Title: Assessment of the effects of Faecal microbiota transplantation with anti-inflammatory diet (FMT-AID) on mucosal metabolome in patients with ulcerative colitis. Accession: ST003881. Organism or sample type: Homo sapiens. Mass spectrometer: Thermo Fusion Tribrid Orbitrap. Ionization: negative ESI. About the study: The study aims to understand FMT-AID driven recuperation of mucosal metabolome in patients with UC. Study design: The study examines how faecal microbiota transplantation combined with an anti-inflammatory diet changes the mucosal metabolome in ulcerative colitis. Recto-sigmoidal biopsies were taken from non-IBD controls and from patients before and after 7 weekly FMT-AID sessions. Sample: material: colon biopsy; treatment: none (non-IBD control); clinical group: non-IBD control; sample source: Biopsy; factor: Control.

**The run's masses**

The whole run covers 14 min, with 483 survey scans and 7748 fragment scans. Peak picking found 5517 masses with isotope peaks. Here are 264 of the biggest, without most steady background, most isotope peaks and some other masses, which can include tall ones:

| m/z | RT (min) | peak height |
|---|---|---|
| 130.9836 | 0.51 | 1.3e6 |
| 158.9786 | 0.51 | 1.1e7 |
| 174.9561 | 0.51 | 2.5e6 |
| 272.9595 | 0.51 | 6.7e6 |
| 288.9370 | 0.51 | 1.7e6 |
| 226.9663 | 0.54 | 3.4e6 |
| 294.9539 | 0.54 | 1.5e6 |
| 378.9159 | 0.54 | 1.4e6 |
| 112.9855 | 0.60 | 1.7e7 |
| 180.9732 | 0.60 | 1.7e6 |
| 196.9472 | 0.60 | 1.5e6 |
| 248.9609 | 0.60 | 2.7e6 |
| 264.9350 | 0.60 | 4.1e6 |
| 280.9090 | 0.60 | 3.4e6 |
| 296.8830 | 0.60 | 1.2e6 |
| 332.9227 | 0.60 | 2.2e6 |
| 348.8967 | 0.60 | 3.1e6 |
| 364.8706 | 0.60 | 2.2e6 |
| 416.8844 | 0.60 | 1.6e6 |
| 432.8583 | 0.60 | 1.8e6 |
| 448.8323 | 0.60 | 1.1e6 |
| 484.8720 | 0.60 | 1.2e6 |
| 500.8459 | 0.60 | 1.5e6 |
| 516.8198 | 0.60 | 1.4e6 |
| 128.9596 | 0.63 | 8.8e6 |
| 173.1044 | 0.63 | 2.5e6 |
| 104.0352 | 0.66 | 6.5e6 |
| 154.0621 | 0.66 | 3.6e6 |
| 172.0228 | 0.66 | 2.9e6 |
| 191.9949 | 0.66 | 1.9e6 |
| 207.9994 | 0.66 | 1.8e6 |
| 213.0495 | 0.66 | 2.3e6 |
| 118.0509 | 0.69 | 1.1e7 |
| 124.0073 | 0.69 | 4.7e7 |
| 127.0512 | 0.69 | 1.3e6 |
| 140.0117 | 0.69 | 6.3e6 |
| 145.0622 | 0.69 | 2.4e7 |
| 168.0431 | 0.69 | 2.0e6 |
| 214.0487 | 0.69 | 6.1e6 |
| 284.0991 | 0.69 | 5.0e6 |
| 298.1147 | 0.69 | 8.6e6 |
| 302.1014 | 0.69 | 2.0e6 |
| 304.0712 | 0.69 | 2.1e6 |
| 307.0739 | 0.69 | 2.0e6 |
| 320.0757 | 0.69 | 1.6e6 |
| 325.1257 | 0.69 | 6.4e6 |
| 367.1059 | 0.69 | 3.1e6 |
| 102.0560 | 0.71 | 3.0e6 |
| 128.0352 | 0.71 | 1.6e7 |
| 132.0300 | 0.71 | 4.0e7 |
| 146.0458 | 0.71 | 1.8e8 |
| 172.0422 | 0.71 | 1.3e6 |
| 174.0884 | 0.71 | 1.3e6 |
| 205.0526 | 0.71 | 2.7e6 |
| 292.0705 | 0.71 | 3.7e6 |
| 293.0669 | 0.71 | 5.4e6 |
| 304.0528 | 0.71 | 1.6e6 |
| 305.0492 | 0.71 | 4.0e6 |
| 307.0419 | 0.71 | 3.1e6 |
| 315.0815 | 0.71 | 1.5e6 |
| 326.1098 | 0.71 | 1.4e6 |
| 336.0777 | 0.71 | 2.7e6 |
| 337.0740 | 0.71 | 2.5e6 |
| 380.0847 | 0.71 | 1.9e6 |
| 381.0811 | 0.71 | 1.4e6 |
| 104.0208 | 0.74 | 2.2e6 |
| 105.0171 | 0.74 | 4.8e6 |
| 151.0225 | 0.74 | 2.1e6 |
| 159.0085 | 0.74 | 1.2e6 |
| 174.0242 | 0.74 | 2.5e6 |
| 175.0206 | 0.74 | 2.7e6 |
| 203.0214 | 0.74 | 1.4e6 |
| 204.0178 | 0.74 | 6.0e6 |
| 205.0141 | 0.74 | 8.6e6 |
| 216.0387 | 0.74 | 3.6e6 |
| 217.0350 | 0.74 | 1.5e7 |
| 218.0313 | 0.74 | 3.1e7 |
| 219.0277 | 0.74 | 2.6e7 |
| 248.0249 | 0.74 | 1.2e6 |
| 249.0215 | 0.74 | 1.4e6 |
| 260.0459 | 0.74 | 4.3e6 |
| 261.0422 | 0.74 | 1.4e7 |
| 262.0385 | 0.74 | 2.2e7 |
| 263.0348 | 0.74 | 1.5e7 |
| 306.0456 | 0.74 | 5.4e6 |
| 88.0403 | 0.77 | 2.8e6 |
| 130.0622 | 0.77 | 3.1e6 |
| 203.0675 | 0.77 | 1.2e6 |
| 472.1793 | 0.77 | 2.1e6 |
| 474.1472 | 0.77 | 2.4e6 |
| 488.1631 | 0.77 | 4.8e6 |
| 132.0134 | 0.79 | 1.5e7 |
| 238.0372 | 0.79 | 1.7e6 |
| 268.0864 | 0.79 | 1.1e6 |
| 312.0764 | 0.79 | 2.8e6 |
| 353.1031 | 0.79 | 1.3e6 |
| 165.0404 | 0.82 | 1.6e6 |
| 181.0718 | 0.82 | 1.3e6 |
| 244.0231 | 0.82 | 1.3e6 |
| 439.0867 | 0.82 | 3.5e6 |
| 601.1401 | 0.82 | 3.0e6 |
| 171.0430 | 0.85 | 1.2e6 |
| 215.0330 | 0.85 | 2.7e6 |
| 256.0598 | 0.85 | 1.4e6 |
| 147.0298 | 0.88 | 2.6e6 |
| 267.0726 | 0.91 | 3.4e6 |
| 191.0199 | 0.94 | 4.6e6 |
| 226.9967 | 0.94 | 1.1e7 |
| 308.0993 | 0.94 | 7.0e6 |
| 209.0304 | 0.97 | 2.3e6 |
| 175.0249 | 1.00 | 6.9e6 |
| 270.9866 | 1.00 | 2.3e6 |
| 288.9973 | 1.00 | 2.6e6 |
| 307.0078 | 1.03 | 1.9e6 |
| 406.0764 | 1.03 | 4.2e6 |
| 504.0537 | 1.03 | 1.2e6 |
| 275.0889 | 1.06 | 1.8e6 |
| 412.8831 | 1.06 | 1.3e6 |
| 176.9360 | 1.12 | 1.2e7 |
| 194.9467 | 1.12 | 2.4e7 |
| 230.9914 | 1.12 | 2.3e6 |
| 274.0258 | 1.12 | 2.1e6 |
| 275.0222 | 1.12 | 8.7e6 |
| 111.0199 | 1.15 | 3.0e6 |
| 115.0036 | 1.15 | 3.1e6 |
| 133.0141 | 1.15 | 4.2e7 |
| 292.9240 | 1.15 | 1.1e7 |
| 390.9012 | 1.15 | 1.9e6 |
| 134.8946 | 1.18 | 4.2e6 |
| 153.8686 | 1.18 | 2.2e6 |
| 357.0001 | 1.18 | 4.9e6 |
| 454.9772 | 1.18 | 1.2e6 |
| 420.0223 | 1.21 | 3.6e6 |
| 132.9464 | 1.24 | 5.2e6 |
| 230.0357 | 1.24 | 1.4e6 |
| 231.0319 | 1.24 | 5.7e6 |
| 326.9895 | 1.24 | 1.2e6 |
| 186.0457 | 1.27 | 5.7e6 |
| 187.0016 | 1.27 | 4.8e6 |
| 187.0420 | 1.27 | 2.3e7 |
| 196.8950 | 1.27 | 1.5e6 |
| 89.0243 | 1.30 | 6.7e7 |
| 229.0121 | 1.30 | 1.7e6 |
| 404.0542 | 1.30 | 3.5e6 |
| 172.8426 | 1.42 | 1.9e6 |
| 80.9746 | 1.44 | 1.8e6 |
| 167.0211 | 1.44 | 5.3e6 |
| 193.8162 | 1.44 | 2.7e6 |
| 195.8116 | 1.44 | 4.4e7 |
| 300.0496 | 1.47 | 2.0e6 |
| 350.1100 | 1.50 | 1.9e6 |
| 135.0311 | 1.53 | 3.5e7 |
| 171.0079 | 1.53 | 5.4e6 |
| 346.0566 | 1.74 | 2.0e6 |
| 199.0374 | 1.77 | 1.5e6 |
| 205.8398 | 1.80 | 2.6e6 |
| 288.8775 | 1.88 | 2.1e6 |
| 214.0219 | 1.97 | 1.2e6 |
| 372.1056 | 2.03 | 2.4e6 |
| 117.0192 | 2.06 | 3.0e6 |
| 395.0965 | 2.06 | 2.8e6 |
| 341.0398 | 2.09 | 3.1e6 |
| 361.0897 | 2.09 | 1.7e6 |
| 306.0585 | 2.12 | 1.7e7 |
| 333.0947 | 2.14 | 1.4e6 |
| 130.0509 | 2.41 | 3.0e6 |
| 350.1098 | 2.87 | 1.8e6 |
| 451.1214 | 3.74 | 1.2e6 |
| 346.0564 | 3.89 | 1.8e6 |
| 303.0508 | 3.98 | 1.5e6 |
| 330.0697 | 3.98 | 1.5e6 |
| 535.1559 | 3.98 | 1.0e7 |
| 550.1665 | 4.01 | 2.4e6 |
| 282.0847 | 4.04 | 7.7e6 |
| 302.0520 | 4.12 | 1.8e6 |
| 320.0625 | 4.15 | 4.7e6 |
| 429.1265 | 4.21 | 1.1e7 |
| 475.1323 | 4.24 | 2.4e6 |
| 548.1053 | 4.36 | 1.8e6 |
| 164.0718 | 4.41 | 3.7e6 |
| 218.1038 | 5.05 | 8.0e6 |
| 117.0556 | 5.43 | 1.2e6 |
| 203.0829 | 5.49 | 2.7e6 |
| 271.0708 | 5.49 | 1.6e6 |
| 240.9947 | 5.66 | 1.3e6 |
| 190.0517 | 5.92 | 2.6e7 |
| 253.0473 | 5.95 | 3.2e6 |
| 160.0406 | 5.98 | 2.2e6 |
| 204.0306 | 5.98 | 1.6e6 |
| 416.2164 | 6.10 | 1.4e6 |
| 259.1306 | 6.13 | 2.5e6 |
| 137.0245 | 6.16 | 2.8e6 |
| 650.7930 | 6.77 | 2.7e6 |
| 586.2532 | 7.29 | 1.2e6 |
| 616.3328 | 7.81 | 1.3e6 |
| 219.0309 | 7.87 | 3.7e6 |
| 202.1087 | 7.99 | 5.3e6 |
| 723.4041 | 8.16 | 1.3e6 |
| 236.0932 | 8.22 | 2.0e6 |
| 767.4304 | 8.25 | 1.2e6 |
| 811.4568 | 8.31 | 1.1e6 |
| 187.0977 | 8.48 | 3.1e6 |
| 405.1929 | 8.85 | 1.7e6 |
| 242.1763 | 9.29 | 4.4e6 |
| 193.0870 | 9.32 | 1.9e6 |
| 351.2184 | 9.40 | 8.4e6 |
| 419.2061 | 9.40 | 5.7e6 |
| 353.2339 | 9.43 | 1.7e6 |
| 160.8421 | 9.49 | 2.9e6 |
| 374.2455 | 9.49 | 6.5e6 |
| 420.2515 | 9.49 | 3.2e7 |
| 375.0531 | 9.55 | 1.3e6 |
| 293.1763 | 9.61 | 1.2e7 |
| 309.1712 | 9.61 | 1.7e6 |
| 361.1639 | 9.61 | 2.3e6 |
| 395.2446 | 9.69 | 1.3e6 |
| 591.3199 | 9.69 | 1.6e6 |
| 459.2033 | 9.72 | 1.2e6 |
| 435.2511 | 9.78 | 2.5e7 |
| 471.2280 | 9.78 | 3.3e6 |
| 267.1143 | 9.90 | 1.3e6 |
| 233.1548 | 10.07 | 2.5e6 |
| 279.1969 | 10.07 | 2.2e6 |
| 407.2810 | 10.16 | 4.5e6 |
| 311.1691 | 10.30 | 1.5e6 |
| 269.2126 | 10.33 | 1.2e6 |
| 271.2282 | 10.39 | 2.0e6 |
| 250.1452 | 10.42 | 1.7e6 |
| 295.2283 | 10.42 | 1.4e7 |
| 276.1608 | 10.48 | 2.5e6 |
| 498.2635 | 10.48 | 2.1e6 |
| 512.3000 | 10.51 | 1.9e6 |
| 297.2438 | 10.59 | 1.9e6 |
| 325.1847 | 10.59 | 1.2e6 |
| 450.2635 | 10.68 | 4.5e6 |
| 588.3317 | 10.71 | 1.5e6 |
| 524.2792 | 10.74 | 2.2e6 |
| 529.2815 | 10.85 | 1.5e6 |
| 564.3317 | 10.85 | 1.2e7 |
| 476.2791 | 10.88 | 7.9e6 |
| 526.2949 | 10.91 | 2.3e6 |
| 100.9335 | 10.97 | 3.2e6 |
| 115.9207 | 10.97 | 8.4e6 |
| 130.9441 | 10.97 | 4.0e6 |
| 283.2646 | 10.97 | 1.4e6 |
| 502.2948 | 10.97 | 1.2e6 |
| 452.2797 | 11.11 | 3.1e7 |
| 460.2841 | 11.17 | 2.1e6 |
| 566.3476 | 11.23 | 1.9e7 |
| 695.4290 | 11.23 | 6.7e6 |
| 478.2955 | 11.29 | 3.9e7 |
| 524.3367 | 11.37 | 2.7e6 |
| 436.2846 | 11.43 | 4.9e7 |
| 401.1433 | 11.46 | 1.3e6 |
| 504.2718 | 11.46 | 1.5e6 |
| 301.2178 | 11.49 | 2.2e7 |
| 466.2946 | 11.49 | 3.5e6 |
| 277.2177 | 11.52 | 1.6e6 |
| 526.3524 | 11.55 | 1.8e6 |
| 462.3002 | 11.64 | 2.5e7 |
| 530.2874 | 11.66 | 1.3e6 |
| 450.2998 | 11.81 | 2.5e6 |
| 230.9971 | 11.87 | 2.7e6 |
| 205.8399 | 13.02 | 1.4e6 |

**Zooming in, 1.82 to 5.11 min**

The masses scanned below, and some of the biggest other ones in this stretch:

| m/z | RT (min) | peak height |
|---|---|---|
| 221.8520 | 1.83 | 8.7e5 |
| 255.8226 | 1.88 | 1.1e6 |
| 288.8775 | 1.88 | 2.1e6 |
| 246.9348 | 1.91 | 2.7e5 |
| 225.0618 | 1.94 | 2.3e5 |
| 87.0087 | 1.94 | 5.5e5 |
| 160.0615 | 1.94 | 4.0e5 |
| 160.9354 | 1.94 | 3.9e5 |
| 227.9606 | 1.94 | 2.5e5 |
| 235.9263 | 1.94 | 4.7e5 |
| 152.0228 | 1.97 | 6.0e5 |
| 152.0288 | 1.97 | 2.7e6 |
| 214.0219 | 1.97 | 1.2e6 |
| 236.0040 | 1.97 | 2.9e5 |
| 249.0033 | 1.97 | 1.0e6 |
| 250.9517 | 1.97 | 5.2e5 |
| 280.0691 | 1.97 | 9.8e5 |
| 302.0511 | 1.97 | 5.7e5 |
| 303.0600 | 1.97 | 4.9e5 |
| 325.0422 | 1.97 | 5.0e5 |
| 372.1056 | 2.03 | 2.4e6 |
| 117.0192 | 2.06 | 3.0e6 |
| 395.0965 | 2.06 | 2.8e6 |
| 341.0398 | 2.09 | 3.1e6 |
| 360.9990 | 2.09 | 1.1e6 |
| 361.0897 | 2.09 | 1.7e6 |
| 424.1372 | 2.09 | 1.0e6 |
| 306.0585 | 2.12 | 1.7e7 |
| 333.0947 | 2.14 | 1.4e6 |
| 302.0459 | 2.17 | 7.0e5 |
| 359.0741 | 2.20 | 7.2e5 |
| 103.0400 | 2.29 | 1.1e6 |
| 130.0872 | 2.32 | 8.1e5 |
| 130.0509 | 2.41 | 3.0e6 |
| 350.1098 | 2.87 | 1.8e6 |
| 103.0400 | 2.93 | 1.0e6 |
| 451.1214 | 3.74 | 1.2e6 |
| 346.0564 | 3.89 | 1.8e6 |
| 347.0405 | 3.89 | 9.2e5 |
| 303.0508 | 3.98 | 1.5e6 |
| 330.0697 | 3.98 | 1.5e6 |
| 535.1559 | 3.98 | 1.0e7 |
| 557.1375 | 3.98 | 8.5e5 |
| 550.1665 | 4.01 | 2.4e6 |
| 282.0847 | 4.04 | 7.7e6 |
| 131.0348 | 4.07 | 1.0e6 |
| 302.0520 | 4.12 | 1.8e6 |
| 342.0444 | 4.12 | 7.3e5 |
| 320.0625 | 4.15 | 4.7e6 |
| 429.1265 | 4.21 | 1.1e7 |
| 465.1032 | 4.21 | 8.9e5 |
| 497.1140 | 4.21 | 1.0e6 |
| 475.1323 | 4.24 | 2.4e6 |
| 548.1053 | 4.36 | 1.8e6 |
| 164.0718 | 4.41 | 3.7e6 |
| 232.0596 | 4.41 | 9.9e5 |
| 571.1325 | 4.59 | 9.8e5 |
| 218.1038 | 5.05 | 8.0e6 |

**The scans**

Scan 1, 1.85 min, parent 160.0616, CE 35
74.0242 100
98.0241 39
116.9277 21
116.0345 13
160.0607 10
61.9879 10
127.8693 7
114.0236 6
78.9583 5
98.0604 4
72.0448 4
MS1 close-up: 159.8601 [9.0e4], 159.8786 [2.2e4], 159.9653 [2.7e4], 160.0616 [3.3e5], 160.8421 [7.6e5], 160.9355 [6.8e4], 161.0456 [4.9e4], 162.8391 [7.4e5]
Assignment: C6H10NO4-; most likely C6H11NO4 as [M-H]-. No structure assigned. Estimated probability 0.98. Likely class: Carboxylic acids and derivatives.
Structure candidates for C6H11NO4 [M-H]-, most likely first: 0.25 N-acetyl-threonine, CC(=O)NC(C(=O)O)C(C)O | 0.05 3-hydroxybutyroyl glycine, CC(O)CC(=O)NCC(=O)O | 0.70 other
Assigned peaks: 72.0448: C3H6NO- loss of C3H4O3 | 74.0242: C2H4NO2- loss of C4H6O2 | 98.0241: C4H4NO2- loss of C2H6O2 | 98.0604: C5H8NO- loss of CH2O3 | 116.0345: C4H6NO3- loss of C2H4O | 160.0607: C6H10NO4- (precursor)

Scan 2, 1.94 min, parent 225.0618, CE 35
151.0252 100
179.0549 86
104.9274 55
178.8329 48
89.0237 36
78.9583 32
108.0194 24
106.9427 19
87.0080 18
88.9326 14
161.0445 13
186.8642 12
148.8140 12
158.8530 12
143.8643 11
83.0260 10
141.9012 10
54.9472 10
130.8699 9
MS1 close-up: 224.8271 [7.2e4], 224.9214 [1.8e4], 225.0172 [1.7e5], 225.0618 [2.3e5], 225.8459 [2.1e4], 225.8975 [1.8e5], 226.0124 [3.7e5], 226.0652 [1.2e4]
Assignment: The ion is C7H13O8-. The spectrum may be mixed.

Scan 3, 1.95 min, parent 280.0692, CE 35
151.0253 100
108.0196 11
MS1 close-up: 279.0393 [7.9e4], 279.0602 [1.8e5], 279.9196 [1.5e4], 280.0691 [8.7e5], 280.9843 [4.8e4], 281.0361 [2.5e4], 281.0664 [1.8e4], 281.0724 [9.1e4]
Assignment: C10H10N5O5-; most likely C10H11N5O5 as [M-H]-. No structure assigned. Estimated probability 0.99. Likely class: Carboxylic acids and derivatives.
Assigned peaks: 108.0196: C4H2N3O- | 151.0253: C5H3N4O2-

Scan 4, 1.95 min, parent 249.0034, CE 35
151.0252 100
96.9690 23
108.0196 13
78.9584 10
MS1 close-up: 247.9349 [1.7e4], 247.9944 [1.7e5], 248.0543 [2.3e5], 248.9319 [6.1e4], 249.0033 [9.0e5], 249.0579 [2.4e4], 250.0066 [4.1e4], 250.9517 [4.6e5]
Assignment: Formula candidates: C5H6N4O6P- 0.88. The first would be C5H7N4O6P as [M-H]-. Assuming C5H6N4O6P-: fragment formulas: 151.0252 C5H3N4O2-, 108.0196 C4H2N3O-, 96.9690 H2O4P-, 78.9584 O3P-. Losses from the precursor: H3PO4 to 151.0252.

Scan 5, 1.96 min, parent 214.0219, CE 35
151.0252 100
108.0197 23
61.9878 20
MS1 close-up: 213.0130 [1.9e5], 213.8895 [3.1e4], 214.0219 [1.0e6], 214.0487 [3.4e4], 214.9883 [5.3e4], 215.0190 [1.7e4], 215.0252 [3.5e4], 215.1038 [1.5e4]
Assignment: The ion is C5H4N5O5-.

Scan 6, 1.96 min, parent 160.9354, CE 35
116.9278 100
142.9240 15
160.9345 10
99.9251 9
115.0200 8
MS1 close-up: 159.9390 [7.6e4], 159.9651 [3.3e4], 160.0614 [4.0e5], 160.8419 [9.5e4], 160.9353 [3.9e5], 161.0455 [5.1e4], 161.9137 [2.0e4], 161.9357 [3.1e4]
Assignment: Reads as inorganic or metal-containing ion. Estimated probability 0.80.

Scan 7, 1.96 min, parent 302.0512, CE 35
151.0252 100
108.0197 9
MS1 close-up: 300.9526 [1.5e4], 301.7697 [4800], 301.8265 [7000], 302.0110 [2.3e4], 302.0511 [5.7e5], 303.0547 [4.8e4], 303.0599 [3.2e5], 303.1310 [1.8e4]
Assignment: Elutes with scan 3, and together they fit one molecule, C10H11N5O5, as [M-H]- there and [M+Na-2H]- here. So this ion is probably C10H9N5NaO5-.
Assigned peaks: 108.0197: C4H2N3O- | 151.0252: C5H3N4O2-

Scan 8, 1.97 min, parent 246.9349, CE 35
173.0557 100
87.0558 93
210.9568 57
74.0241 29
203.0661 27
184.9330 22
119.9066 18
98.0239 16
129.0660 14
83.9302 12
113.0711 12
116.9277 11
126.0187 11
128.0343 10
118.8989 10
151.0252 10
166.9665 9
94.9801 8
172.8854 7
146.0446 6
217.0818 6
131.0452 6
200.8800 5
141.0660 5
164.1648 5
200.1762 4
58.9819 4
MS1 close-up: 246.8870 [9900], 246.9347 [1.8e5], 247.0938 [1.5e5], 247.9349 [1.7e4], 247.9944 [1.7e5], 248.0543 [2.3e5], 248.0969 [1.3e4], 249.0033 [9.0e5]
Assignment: Losses from the precursor: HCl to 210.9568.

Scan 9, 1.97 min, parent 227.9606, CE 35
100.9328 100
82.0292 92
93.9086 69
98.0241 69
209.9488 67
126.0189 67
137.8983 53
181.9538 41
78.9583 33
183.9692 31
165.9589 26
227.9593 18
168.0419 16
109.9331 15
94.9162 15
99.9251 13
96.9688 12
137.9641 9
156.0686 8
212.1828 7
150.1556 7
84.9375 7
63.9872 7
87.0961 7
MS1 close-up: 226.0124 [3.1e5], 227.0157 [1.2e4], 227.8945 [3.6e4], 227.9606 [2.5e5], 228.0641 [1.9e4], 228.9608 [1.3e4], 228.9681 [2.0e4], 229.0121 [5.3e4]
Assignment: Likely iron adduct ion: FeC6H6NO5-. Estimated probability 0.82.

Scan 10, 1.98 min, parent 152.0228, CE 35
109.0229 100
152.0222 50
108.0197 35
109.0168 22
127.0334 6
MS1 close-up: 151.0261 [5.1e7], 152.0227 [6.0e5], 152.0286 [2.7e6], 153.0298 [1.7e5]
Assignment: No confident match or formula. The spectrum may be mixed.

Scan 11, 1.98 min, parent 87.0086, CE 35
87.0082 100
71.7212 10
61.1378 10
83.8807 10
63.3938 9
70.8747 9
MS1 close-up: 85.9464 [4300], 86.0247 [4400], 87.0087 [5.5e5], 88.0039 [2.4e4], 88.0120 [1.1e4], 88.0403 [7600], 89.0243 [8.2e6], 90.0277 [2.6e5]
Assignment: Tentative composition C3H3O3-. Another ion of the same compound would help confirm this.

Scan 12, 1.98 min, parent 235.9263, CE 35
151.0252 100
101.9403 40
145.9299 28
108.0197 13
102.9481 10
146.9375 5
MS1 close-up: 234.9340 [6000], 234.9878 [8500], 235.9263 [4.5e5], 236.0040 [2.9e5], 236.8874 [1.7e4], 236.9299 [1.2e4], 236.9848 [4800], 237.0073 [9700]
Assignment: Reads as inorganic or metal-containing ion. Estimated probability 0.80.

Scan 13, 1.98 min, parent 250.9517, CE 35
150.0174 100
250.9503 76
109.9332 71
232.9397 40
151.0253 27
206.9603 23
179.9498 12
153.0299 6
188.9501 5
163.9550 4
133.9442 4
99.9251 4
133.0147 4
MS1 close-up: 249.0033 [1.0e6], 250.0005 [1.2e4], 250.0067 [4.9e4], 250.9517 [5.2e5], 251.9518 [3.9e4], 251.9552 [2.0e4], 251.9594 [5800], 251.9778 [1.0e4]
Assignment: Reads as inorganic or metal-containing ion. Estimated probability 0.80.

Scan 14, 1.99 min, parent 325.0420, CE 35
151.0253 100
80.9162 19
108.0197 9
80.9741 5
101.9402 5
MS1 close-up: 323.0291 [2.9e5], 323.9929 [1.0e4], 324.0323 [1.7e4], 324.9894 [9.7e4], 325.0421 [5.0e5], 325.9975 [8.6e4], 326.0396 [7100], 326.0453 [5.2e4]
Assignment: The ion is C10H6N8NaO4-. Another ion of the same compound would help confirm this. Estimated probability 0.92.
Assigned peaks: 108.0197: C4H2N3O- | 151.0253: C5H3N4O2-

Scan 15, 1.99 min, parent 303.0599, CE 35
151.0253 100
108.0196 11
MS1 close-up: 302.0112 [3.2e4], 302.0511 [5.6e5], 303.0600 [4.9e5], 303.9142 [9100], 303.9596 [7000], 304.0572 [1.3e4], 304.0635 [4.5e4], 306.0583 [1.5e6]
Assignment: The ion is C10H7N8O4-. Estimated probability 0.94.
Assigned peaks: 108.0196: C4H2N3O- | 151.0253: C5H3N4O2-

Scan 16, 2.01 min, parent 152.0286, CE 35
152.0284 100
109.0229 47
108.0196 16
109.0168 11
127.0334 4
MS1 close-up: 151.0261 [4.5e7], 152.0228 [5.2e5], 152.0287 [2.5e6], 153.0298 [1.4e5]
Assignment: Losses from the precursor: HNCO to 109.0229.

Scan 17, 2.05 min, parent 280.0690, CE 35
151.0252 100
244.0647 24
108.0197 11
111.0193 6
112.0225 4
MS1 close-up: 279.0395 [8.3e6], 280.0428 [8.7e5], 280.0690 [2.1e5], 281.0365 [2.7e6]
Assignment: C10H10N5O5-; most likely C10H11N5O5 as [M-H]-. No structure assigned. Estimated probability 0.95. Likely class: Carboxylic acids and derivatives.
Assigned peaks: 108.0197: C4H2N3O- | 111.0193: C4H3N2O2- | 151.0252: C5H3N4O2-

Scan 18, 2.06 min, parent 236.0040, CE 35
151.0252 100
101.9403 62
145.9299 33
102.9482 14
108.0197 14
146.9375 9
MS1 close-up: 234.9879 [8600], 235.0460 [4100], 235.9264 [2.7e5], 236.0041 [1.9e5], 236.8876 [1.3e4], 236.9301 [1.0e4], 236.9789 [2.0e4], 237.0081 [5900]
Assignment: Tentative composition C5H3N5NaO5-. Another ion of the same compound would help confirm this. Estimated probability 0.88. The spectrum may be mixed.
Assigned peaks: 108.0197: C4H2N3O-

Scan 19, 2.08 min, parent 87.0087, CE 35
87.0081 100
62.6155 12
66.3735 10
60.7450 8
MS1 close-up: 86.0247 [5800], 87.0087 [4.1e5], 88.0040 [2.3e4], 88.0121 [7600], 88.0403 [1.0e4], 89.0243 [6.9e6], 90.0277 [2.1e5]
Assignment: Tentative composition C3H3O3-. This scan alone may not settle the call.

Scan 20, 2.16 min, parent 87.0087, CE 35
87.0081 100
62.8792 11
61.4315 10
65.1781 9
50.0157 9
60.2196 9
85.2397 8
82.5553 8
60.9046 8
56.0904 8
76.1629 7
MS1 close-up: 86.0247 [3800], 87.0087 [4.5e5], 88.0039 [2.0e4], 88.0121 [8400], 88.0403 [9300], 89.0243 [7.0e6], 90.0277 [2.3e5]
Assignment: Tentative composition C3H3O3-. This scan alone may not settle the call.

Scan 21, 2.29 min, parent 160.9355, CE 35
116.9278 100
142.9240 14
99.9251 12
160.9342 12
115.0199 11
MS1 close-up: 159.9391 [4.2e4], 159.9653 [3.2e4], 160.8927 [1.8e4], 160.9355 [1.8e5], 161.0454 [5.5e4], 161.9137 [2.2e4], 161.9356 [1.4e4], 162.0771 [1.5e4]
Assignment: Likely iron adduct ion: FeCH3N3OS-. Estimated probability 0.95.

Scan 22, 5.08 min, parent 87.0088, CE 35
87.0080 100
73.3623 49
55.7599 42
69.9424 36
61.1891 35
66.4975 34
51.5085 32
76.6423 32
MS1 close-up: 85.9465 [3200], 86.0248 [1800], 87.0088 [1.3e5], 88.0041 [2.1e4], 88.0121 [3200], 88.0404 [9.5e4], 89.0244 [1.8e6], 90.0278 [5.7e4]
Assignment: Tentative composition C3H3O3-. This scan alone may not settle the call. Much of the strong signal is not assigned to this ion.

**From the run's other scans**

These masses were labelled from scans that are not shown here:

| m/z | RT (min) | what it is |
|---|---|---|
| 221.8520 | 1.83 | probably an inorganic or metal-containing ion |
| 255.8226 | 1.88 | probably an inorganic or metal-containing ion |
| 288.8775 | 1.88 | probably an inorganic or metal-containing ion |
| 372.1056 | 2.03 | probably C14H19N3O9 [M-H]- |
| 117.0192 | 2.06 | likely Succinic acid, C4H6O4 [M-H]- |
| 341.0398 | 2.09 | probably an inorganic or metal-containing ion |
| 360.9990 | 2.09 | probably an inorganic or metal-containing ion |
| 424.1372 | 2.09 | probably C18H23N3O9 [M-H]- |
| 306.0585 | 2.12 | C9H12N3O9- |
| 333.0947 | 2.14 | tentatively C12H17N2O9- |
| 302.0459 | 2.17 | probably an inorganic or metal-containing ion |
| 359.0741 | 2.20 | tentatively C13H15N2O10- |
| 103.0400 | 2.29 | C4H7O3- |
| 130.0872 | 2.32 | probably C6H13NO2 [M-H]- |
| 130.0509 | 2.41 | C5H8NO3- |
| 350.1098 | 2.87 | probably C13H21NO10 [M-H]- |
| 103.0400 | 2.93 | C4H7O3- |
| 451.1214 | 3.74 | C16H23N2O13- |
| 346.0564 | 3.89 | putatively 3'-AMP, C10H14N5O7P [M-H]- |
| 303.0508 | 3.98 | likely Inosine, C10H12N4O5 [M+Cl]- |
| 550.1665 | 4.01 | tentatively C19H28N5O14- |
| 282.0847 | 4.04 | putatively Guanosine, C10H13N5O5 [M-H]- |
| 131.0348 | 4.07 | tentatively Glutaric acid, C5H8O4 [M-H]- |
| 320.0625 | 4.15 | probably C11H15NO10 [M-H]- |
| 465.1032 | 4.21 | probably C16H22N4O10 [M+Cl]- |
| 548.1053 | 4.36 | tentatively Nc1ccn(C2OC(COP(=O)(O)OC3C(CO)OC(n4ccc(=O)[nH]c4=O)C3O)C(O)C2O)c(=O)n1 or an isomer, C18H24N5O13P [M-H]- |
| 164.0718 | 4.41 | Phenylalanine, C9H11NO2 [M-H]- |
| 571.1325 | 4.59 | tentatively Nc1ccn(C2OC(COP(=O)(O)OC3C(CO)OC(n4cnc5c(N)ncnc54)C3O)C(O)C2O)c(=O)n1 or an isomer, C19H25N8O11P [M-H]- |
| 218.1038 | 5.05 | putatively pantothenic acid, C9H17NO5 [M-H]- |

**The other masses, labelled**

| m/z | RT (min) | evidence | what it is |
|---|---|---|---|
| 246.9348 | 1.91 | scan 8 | no label |
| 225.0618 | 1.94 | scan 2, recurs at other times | probably C7H13O8- (the spectrum may be mixed) (perhaps background, or a peak's tail) |
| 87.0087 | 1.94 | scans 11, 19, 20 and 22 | tentatively C3H3O3- |
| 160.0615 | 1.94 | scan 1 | probably C6H11NO4 [M-H]- |
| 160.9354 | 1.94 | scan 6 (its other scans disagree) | probably an inorganic or metal-containing ion |
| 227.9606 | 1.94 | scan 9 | probably an iron adduct ion |
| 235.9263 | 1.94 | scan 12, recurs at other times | probably an inorganic or metal-containing ion (perhaps background, or a peak's tail) |
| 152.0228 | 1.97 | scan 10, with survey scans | probably an isotope peak of 151.0261 |
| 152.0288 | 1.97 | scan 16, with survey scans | probably an isotope peak of 151.0261 |
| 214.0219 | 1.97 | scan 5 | probably C5H4N5O5- |
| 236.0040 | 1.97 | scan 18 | tentatively C5H3N5NaO5- (the spectrum may be mixed) |
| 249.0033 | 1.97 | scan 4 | no label |
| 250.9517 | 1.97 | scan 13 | probably an inorganic or metal-containing ion |
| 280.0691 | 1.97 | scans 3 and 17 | probably C10H11N5O5 [M-H]- |
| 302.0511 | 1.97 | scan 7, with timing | probably [M+Na-2H]- of the molecule that gives 280.0691 (C10H11N5O5) |
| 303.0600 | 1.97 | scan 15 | C10H7N8O4- |
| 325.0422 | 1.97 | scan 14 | probably C10H6N8NaO4- |
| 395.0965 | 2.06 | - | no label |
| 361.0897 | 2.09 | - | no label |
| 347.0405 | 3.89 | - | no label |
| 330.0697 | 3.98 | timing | probably [M+NO3]- of the molecule that gives 303.0508 (likely Inosine) |
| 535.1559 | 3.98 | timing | probably [2M-H]- of the molecule that gives 303.0508 (likely Inosine) |
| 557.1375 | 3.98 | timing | probably [2M+Na-2H]- of the molecule that gives 303.0508 (likely Inosine) |
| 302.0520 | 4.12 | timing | probably [M-H-H2O]- of the molecule that gives 320.0625 (C11H15NO10) |
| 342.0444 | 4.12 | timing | probably [M+Na-2H]- of the molecule that gives 320.0625 (C11H15NO10) |
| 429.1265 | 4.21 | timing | probably [M-H]- of the molecule that gives 465.1032 (C16H22N4O10) |
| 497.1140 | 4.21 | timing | probably [M-H+HCOONa]- of the molecule that gives 465.1032 (C16H22N4O10) |
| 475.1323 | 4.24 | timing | probably [M+HCOO]- of the molecule that gives 465.1032 (C16H22N4O10) |
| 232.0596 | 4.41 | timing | probably [M-H+HCOONa]- of the molecule that gives 164.0718 (Phenylalanine) |

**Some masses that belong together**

- At 1.97 min, 2 masses probably come from one molecule, C10H11N5O5: 280.0691 [M-H]- and 302.0511 [M+Na-2H]-.
- At 3.98 min, 4 masses probably come from one molecule, likely Inosine (C10H12N4O5): 303.0508 [M+Cl]-, 330.0697 [M+NO3]-, 535.1559 [2M-H]- and 557.1375 [2M+Na-2H]-.
- At 4.15 min, 3 masses probably come from one molecule, C11H15NO10: 320.0625 [M-H]-, 342.0444 [M+Na-2H]- and 302.0520 [M-H-H2O]-.
- At 4.21 min, 4 masses probably come from one molecule, C16H22N4O10: 465.1032 [M+Cl]-, 429.1265 [M-H]-, 475.1323 [M+HCOO]- and 497.1140 [M-H+HCOONa]-.
- At 4.41 min, 2 masses probably come from one molecule, Phenylalanine (C9H11NO2): 164.0718 [M-H]- and 232.0596 [M-H+HCOONa]-.